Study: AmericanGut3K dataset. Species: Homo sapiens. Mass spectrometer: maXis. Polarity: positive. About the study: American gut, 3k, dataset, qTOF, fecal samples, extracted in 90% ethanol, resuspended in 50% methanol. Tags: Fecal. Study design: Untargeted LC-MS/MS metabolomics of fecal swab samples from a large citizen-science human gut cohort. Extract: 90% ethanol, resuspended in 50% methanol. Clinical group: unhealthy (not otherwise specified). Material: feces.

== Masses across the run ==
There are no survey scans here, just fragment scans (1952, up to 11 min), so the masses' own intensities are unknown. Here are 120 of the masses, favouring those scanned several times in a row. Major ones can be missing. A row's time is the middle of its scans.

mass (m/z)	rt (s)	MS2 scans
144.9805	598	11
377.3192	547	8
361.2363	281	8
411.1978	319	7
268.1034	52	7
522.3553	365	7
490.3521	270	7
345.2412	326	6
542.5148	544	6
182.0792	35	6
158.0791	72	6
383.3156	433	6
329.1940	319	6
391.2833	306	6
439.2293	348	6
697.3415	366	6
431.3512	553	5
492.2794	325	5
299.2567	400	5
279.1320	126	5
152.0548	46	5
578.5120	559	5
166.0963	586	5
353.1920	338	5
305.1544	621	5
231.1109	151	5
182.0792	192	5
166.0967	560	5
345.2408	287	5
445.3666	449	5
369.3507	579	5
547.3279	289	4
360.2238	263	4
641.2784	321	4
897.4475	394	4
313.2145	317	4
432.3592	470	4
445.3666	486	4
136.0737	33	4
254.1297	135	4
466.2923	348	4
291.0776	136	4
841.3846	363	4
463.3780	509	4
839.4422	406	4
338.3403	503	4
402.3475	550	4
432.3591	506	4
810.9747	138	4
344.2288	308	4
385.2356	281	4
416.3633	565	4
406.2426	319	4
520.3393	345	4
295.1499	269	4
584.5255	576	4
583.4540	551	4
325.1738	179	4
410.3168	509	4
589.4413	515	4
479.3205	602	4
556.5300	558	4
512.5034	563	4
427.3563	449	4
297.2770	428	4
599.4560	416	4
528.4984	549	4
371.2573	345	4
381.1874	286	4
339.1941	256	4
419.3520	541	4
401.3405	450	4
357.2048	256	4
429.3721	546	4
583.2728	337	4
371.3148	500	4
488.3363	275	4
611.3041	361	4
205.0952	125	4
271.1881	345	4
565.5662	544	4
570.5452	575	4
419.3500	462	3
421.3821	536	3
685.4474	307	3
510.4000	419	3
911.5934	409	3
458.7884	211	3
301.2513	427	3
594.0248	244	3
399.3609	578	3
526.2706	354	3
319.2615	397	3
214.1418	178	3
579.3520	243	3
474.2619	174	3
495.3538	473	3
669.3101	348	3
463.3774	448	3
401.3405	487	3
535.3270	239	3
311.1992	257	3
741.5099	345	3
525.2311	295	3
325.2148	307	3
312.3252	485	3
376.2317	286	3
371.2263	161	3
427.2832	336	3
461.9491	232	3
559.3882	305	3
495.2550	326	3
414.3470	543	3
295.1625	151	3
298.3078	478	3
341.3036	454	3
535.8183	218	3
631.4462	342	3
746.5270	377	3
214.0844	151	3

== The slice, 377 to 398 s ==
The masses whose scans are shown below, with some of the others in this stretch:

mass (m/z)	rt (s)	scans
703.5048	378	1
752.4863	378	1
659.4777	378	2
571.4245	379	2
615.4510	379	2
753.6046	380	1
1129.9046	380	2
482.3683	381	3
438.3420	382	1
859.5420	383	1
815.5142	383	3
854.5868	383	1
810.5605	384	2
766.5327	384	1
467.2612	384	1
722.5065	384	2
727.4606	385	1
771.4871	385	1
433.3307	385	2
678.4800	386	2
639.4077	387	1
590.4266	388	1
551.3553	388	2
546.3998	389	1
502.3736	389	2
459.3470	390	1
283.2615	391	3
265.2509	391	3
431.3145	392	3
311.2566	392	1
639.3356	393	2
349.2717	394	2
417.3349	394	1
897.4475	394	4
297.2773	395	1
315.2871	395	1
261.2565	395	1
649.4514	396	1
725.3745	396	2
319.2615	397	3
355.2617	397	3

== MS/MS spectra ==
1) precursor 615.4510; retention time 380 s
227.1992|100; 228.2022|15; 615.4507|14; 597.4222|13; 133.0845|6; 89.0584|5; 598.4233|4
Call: Ion formula probably C36H64NaO6+. A better scan would help confirm this. (p = 0.83).
Peak assignments: m/z 615.4507 C36H64NaO6+ (precursor); m/z 227.1992 C14H27O2+

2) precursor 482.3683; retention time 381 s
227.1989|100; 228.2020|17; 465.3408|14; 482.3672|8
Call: [M+NH4]+ of C24H48O8; probably CCCCCCCCCCCC(=O)OCCOCCOCCOCCOCCOCCO or a near isomer. (p = 0.77). Class: Fatty Acyls.
Peak assignments: m/z 482.3672 C24H52NO8+ (precursor); m/z 465.3408 C24H49O8+ (loss of NH3); m/z 227.1989 C14H27O2+

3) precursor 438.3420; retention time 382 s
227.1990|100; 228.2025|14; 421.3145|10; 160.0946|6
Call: [M+NH4]+ of C22H44O7; probably CCCCCCCCCCCC(=O)OCCOCCOCCOCCOCCO or a near isomer. (p = 0.75). Class: Fatty Acyls.
Peak assignments: m/z 421.3145 C22H45O7+ (loss of NH3); m/z 227.1990 C14H27O2+; m/z 160.0946 C7H14NO3+

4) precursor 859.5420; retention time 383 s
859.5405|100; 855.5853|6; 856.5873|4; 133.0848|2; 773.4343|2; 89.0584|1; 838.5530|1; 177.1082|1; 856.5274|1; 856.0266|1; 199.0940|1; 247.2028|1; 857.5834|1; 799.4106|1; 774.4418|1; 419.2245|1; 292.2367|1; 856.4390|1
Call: Ion formula probably C43H80NaO15+. This ion alone may not settle the call.

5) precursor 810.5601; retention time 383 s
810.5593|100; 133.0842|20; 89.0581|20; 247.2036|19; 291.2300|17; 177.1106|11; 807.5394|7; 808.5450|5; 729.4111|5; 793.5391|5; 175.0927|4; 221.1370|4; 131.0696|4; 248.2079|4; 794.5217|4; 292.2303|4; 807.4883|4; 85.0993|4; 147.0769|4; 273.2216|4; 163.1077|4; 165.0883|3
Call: The ion is C41H80NO14+. (p = 0.94).
Peak assignments: m/z 810.5593 C41H80NO14+ (precursor); m/z 794.5217 C40H76NO14+ (loss of CH4); m/z 291.2300 C19H31O2+; m/z 273.2216 C19H29O+; m/z 247.2036 C17H27O+; m/z 221.1370 C10H21O5+; m/z 177.1106 C8H17O4+; m/z 165.0883 C10H13O2+; m/z 133.0842 C6H13O3+; m/z 131.0696 C6H11O3+; m/z 89.0581 C4H9O2+; m/z 85.0993 C6H13+

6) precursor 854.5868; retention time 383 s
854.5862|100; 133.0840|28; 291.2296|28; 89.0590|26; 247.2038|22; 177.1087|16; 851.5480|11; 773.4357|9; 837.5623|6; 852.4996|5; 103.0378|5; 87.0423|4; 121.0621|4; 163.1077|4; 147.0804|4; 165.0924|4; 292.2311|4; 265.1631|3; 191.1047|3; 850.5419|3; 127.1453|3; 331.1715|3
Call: Tentatively CCCCCCCCCc1ccc(OCCOCCOCCOCCOCCOCCOCCOCCOCCOCCOCCOCCOCCOCCO)cc1 or a related isomer (C43H80O15, [M+NH4]+). (p = 0.50).
Peak assignments: m/z 854.5862 C43H84NO15+ (precursor); m/z 331.1715 C16H27O7+; m/z 291.2296 C19H31O2+; m/z 265.1631 C12H25O6+; m/z 247.2038 C17H27O+; m/z 191.1047 C12H15O2+; m/z 177.1087 C8H17O4+; m/z 147.0804 C10H11O+; m/z 133.0840 C6H13O3+; m/z 127.1453 C9H19+; m/z 121.0621 C8H9O+; m/z 103.0378 C4H7O3+; m/z 89.0590 C4H9O2+; m/z 87.0423 C4H7O2+
Possible structures for C43H80O15 [M+NH4]+ (probability): 41% CCCCCCCCCc1ccc(OCCOCCOCCOCCOCCOCCOCCOCCOCCOCCOCCOCCOCCOCCO)cc1; 19% CCCCCCC(C)(C)c1ccc(OCCOCCOCCOCCOCCOCCOCCOCCOCCOCCOCCOCCOCCOCCO)cc1; 40% something else

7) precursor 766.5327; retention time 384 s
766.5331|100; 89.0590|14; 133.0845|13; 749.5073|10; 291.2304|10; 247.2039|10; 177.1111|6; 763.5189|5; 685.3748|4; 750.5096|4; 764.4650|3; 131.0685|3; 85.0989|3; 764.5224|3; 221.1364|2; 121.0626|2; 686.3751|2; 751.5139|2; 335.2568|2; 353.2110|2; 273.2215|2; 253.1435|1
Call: Likely formula C39H72O13 ([M+NH4]+, ion C39H76NO13+). (p = 0.81).
Peak assignments: m/z 766.5331 C39H76NO13+ (precursor); m/z 335.2568 C21H35O3+; m/z 291.2304 C19H31O2+; m/z 273.2215 C19H29O+; m/z 247.2039 C17H27O+; m/z 221.1364 C10H21O5+; m/z 177.1111 C8H17O4+; m/z 133.0845 C6H13O3+; m/z 131.0685 C6H11O3+; m/z 121.0626 C8H9O+; m/z 89.0590 C4H9O2+; m/z 85.0989 C6H13+
Possible structures for C39H72O13 [M+NH4]+ (probability): 47% CCCCCCCCCc1ccc(OCCOCCOCCOCCOCCOCCOCCOCCOCCOCCOCCOCCO)cc1; 53% something else

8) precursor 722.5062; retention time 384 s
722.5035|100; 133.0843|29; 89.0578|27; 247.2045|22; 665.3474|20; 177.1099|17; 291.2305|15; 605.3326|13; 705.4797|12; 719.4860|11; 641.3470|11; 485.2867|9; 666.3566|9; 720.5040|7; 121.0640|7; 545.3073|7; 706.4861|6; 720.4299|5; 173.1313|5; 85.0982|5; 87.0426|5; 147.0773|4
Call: Tentatively CCCCCCCCCc1ccc(OCCOCCOCCOCCOCCOCCOCCOCCOCCOCCOCCO)cc1 (C37H68O12, [M+NH4]+). (p = 0.65).
Peak assignments: m/z 722.5035 C37H72NO12+ (precursor); m/z 705.4797 C37H69O12+ (loss of NH3); m/z 485.2867 C22H45O11+; m/z 291.2305 C19H31O2+; m/z 247.2045 C17H27O+; m/z 177.1099 C8H17O4+; m/z 173.1313 C13H17+; m/z 147.0773 C10H11O+; m/z 133.0843 C6H13O3+; m/z 121.0640 C8H9O+; m/z 89.0578 C4H9O2+; m/z 87.0426 C4H7O2+
Possible structures for C37H68O12 [M+NH4]+ (probability): 65% CCCCCCCCCc1ccc(OCCOCCOCCOCCOCCOCCOCCOCCOCCOCCOCCO)cc1; 35% something else

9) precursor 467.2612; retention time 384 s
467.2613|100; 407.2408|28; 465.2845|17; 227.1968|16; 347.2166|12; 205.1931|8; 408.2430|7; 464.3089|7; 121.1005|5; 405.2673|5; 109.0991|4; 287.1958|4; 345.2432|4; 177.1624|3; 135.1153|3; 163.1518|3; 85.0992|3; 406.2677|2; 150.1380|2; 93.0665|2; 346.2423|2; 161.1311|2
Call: Ion formula probably C23H40NaO8+. A better scan would help confirm this. (p = 0.87).
Peak assignments: m/z 467.2613 C23H40NaO8+ (precursor); m/z 345.2432 C22H33O3+; m/z 287.1958 C17H28NaO2+; m/z 227.1968 C14H27O2+; m/z 177.1624 C13H21+; m/z 161.1311 C12H17+; m/z 135.1153 C10H15+; m/z 121.1005 C9H13+; m/z 85.0992 C6H13+

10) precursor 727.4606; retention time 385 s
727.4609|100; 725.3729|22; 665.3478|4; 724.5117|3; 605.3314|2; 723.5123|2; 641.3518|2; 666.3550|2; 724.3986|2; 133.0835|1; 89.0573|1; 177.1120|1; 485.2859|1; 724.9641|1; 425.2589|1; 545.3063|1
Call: Comes out with scan 8, and the two masses fit one molecule, C37H68O12, as [M+NH4]+ there and [M+Na]+ here. The ion is then C37H68NaO12+.

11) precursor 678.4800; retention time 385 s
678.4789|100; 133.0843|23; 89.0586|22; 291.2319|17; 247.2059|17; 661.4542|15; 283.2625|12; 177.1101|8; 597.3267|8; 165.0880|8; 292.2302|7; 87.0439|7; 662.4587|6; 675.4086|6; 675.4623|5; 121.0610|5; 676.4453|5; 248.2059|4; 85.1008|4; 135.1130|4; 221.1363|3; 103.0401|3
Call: Tentatively CCCCCCCCCc1ccc(OCCOCCOCCOCCOCCOCCOCCOCCOCCOCCO)cc1 or a related isomer (C35H64O11, [M+NH4]+). (p = 0.52).
Peak assignments: m/z 678.4789 C35H68NO11+ (precursor); m/z 661.4542 C35H65O11+ (loss of NH3); m/z 291.2319 C19H31O2+; m/z 283.2625 C18H35O2+; m/z 247.2059 C17H27O+; m/z 221.1363 C10H21O5+; m/z 177.1101 C8H17O4+; m/z 165.0880 C10H13O2+; m/z 133.0843 C6H13O3+; m/z 89.0586 C4H9O2+; m/z 87.0439 C4H7O2+; m/z 85.1008 C6H13+
Possible structures for C35H64O11 [M+NH4]+ (probability): 34% CCCCCCCCCc1ccc(OCCOCCOCCOCCOCCOCCOCCOCCOCCOCCO)cc1; 6% CC(C)C(C)CC(C)(C)c1ccc(OCCOCCOCCOCCOCCOCCOCCOCCOCCOCCO)cc1; 5% CC(C)CC(C)CC(C)c1ccc(OCCOCCOCCOCCOCCOCCOCCOCCOCCOCCO)cc1; 5% CC(C)CCCCCCc1ccc(OCCOCCOCCOCCOCCOCCOCCOCCOCCOCCO)cc1; 5% CCCCCCC(C)(C)c1ccc(OCCOCCOCCOCCOCCOCCOCCOCCOCCOCCO)cc1; 45% something else

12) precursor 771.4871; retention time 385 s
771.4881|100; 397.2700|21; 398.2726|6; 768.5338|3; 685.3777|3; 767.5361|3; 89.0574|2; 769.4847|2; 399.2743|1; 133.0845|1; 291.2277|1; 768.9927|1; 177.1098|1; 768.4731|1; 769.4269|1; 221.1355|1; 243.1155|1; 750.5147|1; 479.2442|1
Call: Appears at about the same time as scan 7, and the two masses fit one molecule, C39H72O13, as [M+NH4]+ there and [M+Na]+ here. Tentatively CCCCCCCCCc1ccc(OCCOCCOCCOCCOCCOCCOCCOCCOCCOCCOCCOCCO)cc1 (C39H72O13, [M+Na]+). This ion alone may not settle the call. (p = 0.60).
Peak assignments: m/z 685.3777 C33H58NaO13+ (loss of C6H14); m/z 221.1355 C10H21O5+; m/z 177.1098 C8H17O4+; m/z 133.0845 C6H13O3+; m/z 89.0574 C4H9O2+

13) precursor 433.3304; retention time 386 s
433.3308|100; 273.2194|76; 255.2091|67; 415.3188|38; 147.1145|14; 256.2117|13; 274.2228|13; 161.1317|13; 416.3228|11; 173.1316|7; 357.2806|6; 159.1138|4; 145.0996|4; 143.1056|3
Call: Tentatively Barbourgenin, CC1C2C(CC3C4CCC5CC(O)CCC5(C)C4CCC32C)OC12CCC(CO)CO2 or a related isomer (C27H44O4, [M+H]+). (p = 0.50).
Peak assignments: m/z 433.3308 C27H45O4+ (precursor); m/z 415.3188 C27H43O3+ (loss of H2O); m/z 273.2194 C19H29O+; m/z 255.2091 C19H27+; m/z 173.1316 C13H17+; m/z 161.1317 C12H17+; m/z 159.1138 C12H15+; m/z 147.1145 C11H15+; m/z 145.0996 C11H13+; m/z 143.1056 C8H15O2+

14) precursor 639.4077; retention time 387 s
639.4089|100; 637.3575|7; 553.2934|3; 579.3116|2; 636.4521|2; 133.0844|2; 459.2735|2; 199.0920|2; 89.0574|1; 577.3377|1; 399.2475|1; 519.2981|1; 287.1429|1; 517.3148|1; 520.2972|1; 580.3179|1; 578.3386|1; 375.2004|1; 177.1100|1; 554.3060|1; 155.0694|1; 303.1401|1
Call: The ion is C33H60NaO10+. This ion alone may not settle the call.

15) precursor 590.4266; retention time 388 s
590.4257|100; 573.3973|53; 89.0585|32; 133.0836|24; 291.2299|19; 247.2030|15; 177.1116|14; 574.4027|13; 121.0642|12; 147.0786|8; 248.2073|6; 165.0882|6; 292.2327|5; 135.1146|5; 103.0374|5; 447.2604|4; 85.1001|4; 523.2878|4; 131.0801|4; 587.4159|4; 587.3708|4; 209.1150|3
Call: Likely formula C31H56O9 ([M+NH4]+, ion C31H60NO9+). (p = 0.77).
Peak assignments: m/z 590.4257 C31H60NO9+ (precursor); m/z 573.3973 C31H57O9+ (loss of NH3); m/z 291.2299 C19H31O2+; m/z 247.2030 C17H27O+; m/z 209.1150 C12H17O3+; m/z 165.0882 C10H13O2+; m/z 147.0786 C10H11O+; m/z 135.1146 C10H15+; m/z 121.0642 C8H9O+; m/z 103.0374 C4H7O3+; m/z 85.1001 C6H13+
Possible structures for C31H56O9 [M+NH4]+ (probability): 19% CCCCCCC(C)(C)c1ccc(OCCOCCOCCOCCOCCOCCOCCOCCO)cc1; 18% CCCCCCCCCc1ccc(OCCOCCOCCOCCOCCOCCOCCOCCO)cc1; 63% something else

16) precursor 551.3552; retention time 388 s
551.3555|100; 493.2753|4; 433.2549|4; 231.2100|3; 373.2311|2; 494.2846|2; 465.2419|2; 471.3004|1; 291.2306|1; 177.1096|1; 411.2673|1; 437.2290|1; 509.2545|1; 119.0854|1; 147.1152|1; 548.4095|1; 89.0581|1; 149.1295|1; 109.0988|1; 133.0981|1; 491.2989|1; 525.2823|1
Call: Ion formula probably C29H52NaO8+. This ion alone may not settle the call. (p = 0.70).
Peak assignments: m/z 551.3555 C29H52NaO8+ (precursor); m/z 493.2753 C25H42NaO8+ (loss of C4H10); m/z 491.2989 C26H44NaO7+ (loss of C3H8O); m/z 465.2419 C23H38NaO8+ (loss of C6H14); m/z 433.2549 C23H38NaO6+; m/z 373.2311 C21H34NaO4+; m/z 291.2306 C19H31O2+; m/z 231.2100 C17H27+; m/z 147.1152 C11H15+; m/z 119.0854 C9H11+

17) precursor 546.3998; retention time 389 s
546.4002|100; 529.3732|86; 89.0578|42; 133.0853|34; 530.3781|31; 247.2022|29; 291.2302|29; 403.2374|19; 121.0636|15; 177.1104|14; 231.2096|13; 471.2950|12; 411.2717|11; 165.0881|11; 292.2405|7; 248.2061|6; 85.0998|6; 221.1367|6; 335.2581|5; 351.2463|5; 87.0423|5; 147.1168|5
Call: Likely formula C29H52O8 ([M+NH4]+, ion C29H56NO8+). (p = 0.87).
Peak assignments: m/z 546.4002 C29H56NO8+ (precursor); m/z 529.3732 C29H53O8+ (loss of NH3); m/z 291.2302 C19H31O2+; m/z 247.2022 C17H27O+; m/z 231.2096 C17H27+; m/z 165.0881 C10H13O2+; m/z 147.1168 C11H15+; m/z 121.0636 C8H9O+; m/z 87.0423 C4H7O2+; m/z 85.0998 C6H13+
Possible structures for C29H52O8 [M+NH4]+ (probability): 21% CCCCCCC(C)(C)c1ccc(OCCOCCOCCOCCOCCOCCOCCO)cc1; 12% CCCCCCCCCc1ccc(OCCOCCOCCOCCOCCOCCOCCO)cc1; 67% something else

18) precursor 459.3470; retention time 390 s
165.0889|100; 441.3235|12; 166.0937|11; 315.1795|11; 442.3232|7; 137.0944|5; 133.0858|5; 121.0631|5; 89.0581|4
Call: Likely formula C29H46O4 ([M+H]+, ion C29H47O4+). (p = 0.73).
Peak assignments: m/z 165.0889 C10H13O2+; m/z 137.0944 C9H13O+; m/z 121.0631 C8H9O+

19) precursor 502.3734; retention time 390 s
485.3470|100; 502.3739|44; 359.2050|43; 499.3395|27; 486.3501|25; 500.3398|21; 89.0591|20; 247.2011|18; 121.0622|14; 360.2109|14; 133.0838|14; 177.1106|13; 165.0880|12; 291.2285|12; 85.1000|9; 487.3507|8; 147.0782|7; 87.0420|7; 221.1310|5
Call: Ion formula probably C27H52NO7+. A better scan would help confirm this. (p = 0.81).
Peak assignments: m/z 502.3739 C27H52NO7+ (precursor); m/z 485.3470 C27H49O7+ (loss of NH3); m/z 359.2050 C18H31O7+; m/z 247.2011 C17H27O+; m/z 221.1310 C17H17+; m/z 165.0880 C10H13O2+; m/z 147.0782 C10H11O+; m/z 121.0622 C8H9O+; m/z 87.0420 C4H7O2+; m/z 85.1000 C6H13+
Possible structures for C27H48O7 [M+NH4]+ (probability): 31% CCCCCCCCCc1ccc(OCCOCCOCCOCCOCCOCCO)cc1; 7% CCCCCCCCCc1ccccc1OCCOCCOCCOCCOCCOCCO; 62% something else

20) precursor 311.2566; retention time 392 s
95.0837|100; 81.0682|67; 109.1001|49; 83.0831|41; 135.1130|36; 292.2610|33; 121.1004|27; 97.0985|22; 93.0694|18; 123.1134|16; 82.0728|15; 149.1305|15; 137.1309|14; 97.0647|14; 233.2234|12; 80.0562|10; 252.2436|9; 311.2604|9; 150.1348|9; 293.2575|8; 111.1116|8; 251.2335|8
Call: The ion is C19H35O3+. (p = 1.00). Class: Fatty Acyls.
Peak assignments: m/z 251.2335 C17H31O+ (loss of C2H4O2); m/z 233.2234 C17H29+ (loss of C2H6O3); m/z 149.1305 C11H17+; m/z 137.1309 C10H17+; m/z 121.1004 C9H13+; m/z 109.1001 C8H13+; m/z 97.0985 C7H13+; m/z 97.0647 C6H9O+; m/z 95.0837 C7H11+; m/z 93.0694 C7H9+; m/z 83.0831 C6H11+; m/z 81.0682 C6H9+

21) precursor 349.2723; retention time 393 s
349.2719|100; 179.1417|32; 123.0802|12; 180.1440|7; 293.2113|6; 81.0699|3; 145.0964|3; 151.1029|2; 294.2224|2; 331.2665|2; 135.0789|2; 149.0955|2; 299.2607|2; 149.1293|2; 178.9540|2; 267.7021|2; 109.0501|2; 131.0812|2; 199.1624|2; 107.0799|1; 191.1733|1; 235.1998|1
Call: Likely formula C22H36O3 ([M+H]+, ion C22H37O3+). (p = 0.76).
Peak assignments: m/z 349.2719 C22H37O3+ (precursor); m/z 293.2113 C18H29O3+ (loss of C4H8); m/z 179.1417 C12H19O+; m/z 149.0955 C10H13O+; m/z 135.0789 C9H11O+; m/z 123.0802 C8H11O+; m/z 81.0699 C6H9+
Possible structures for C22H36O3 [M+H]+ (probability): 32% CCCC=Cc1oc(CCCCCCCCCCC(=O)O)c(C)c1C; 17% 12,15-Epoxy-13,14-dimethyleicosa-10,12,14-trienoic acid, CCCCCc1oc(C=CCCCCCCCCC(=O)O)c(C)c1C; 51% something else

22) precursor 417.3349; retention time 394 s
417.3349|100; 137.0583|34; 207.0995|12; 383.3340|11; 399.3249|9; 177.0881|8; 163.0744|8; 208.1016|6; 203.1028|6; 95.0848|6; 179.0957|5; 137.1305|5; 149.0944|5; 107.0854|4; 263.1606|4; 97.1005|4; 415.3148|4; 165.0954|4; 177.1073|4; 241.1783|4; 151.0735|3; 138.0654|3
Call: Ion formula probably C27H45O3+. (p = 0.80).
Peak assignments: m/z 417.3349 C27H45O3+ (precursor); m/z 399.3249 C27H43O2+ (loss of H2O); m/z 263.1606 C16H23O3+; m/z 241.1783 C14H25O3+; m/z 207.0995 C12H15O3+; m/z 203.1028 C13H15O2+; m/z 177.0881 C11H13O2+; m/z 163.0744 C10H11O2+; m/z 151.0735 C9H11O2+; m/z 149.0944 C10H13O+; m/z 137.1305 C10H17+; m/z 137.0583 C8H9O2+; m/z 107.0854 C8H11+; m/z 97.1005 C7H13+; m/z 95.0848 C7H11+

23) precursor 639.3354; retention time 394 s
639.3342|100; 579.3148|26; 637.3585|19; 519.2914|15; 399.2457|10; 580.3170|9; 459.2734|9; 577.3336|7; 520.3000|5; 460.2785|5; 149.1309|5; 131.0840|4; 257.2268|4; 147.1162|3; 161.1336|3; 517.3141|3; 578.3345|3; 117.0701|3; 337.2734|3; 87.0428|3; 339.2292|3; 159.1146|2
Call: Ion formula probably C31H52NaO12+. A better scan would help confirm this. (p = 0.68).
Peak assignments: m/z 639.3342 C31H52NaO12+ (precursor); m/z 577.3336 C30H50NaO9+ (loss of CH2O3); m/z 459.2734 C20H43O11+; m/z 399.2457 C23H36NaO4+; m/z 337.2734 C21H37O3+; m/z 257.2268 C19H29+; m/z 149.1309 C11H17+; m/z 147.1162 C11H15+; m/z 131.0840 C10H11+; m/z 117.0701 C9H9+; m/z 87.0428 C4H7O2+

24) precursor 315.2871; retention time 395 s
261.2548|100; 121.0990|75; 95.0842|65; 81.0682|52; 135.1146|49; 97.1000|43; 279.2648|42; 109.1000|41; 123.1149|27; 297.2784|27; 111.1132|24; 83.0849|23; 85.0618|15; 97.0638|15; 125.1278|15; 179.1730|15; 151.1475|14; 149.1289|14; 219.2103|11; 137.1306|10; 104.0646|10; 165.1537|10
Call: The ion is C19H39O3+. (p = 1.00).
Peak assignments: m/z 297.2784 C19H37O2+ (loss of H2O); m/z 279.2648 C19H35O+ (loss of 2 H2O); m/z 261.2548 C19H33+ (loss of 3 H2O); m/z 219.2103 C16H27+; m/z 151.1475 C11H19+; m/z 137.1306 C10H17+; m/z 135.1146 C10H15+; m/z 123.1149 C9H15+; m/z 121.0990 C9H13+; m/z 109.1000 C8H13+; m/z 97.1000 C7H13+; m/z 97.0638 C6H9O+; m/z 95.0842 C7H11+; m/z 83.0849 C6H11+; m/z 81.0682 C6H9+

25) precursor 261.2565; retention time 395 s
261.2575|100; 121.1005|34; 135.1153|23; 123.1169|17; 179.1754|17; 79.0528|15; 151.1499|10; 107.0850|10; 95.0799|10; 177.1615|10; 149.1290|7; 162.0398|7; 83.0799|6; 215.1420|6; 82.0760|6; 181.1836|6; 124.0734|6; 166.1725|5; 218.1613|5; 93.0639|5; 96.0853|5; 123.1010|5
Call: The ion is C19H33+. (p = 0.92).
Peak assignments: m/z 261.2575 C19H33+ (precursor); m/z 177.1615 C13H21+ (loss of C6H12); m/z 135.1153 C10H15+; m/z 123.1169 C9H15+; m/z 121.1005 C9H13+; m/z 107.0850 C8H11+; m/z 79.0528 C6H7+

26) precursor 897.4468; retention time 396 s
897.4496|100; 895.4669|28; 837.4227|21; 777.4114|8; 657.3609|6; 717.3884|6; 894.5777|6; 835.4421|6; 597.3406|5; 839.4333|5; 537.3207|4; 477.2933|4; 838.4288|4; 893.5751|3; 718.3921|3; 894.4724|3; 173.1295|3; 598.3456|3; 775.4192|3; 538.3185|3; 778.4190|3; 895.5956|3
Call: Mass differences fit C2H4O2 to 837.4227, C6H12O6 to 717.3884.

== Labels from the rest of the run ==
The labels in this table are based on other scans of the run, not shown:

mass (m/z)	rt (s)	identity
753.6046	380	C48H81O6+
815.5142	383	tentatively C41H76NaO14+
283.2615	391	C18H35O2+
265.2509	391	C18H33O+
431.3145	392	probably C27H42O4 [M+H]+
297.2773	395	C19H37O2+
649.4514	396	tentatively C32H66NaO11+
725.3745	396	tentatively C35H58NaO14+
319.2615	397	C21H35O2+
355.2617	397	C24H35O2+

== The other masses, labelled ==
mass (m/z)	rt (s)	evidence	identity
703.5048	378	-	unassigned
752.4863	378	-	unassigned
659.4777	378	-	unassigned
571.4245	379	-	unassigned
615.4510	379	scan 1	tentatively C36H64NaO6+
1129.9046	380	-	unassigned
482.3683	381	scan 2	likely CCCCCCCCCCCC(=O)OCCOCCOCCOCCOCCOCCO or an isomer, C24H48O8 [M+NH4]+, usually a lab contaminant
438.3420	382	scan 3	likely CCCCCCCCCCCC(=O)OCCOCCOCCOCCOCCO or an isomer, C22H44O7 [M+NH4]+, usually a lab contaminant
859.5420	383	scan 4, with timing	probably [M+Na]+ of the molecule that gives 854.5868 (C43H80O15), usually a lab contaminant
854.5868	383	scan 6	tentatively CCCCCCCCCc1ccc(OCCOCCOCCOCCOCCOCCOCCOCCOCCOCCOCCOCCOCCOCCO)cc1 or an isomer, C43H80O15 [M+NH4]+, usually a lab contaminant
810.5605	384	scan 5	C41H80NO14+
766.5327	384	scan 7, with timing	probably [M+NH4]+ of the molecule that gives 771.4871 (C39H72O13), usually a lab contaminant
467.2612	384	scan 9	tentatively C23H40NaO8+
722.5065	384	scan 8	tentatively CCCCCCCCCc1ccc(OCCOCCOCCOCCOCCOCCOCCOCCOCCOCCOCCO)cc1, C37H68O12 [M+NH4]+, usually a lab contaminant
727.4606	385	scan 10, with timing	probably [M+Na]+ of the molecule that gives 722.5065 (C37H68O12), usually a lab contaminant
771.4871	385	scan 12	tentatively CCCCCCCCCc1ccc(OCCOCCOCCOCCOCCOCCOCCOCCOCCOCCOCCOCCO)cc1, C39H72O13 [M+Na]+, usually a lab contaminant
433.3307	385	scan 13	tentatively Barbourgenin or an isomer, C27H44O4 [M+H]+
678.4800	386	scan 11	tentatively CCCCCCCCCc1ccc(OCCOCCOCCOCCOCCOCCOCCOCCOCCOCCO)cc1 or an isomer, C35H64O11 [M+NH4]+, usually a lab contaminant
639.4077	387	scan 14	probably C33H60NaO10+
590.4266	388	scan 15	probably C31H56O9 [M+NH4]+
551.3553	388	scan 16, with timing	probably [M+Na]+ of the molecule that gives 546.3998 (C29H52O8)
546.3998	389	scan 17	probably C29H52O8 [M+NH4]+
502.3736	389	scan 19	tentatively C27H52NO7+
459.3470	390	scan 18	probably C29H46O4 [M+H]+
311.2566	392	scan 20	C19H35O3+
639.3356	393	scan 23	tentatively C31H52NaO12+
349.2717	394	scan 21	probably C22H36O3 [M+H]+
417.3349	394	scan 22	tentatively C27H45O3+
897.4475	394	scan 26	unassigned
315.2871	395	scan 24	C19H39O3+
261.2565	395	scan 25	C19H33+

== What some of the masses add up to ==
- At 383 s, 2 masses probably come from one molecule, tentatively CCCCCCCCCc1ccc(OCCOCCOCCOCCOCCOCCOCCOCCOCCOCCOCCOCCOCCOCCO)cc1 or an isomer (C43H80O15), usually a lab contaminant: 854.5868 [M+NH4]+ and 859.5420 [M+Na]+.
- At 384 s, 2 masses probably come from one molecule, tentatively CCCCCCCCCc1ccc(OCCOCCOCCOCCOCCOCCOCCOCCOCCOCCOCCO)cc1 (C37H68O12), usually a lab contaminant: 722.5065 [M+NH4]+ and 727.4606 [M+Na]+.
- At 385 s, 2 masses probably come from one molecule, tentatively CCCCCCCCCc1ccc(OCCOCCOCCOCCOCCOCCOCCOCCOCCOCCOCCOCCO)cc1 (C39H72O13), usually a lab contaminant: 771.4871 [M+Na]+ and 766.5327 [M+NH4]+.
- At 389 s, 2 masses probably come from one molecule, C29H52O8: 546.3998 [M+NH4]+ and 551.3553 [M+Na]+.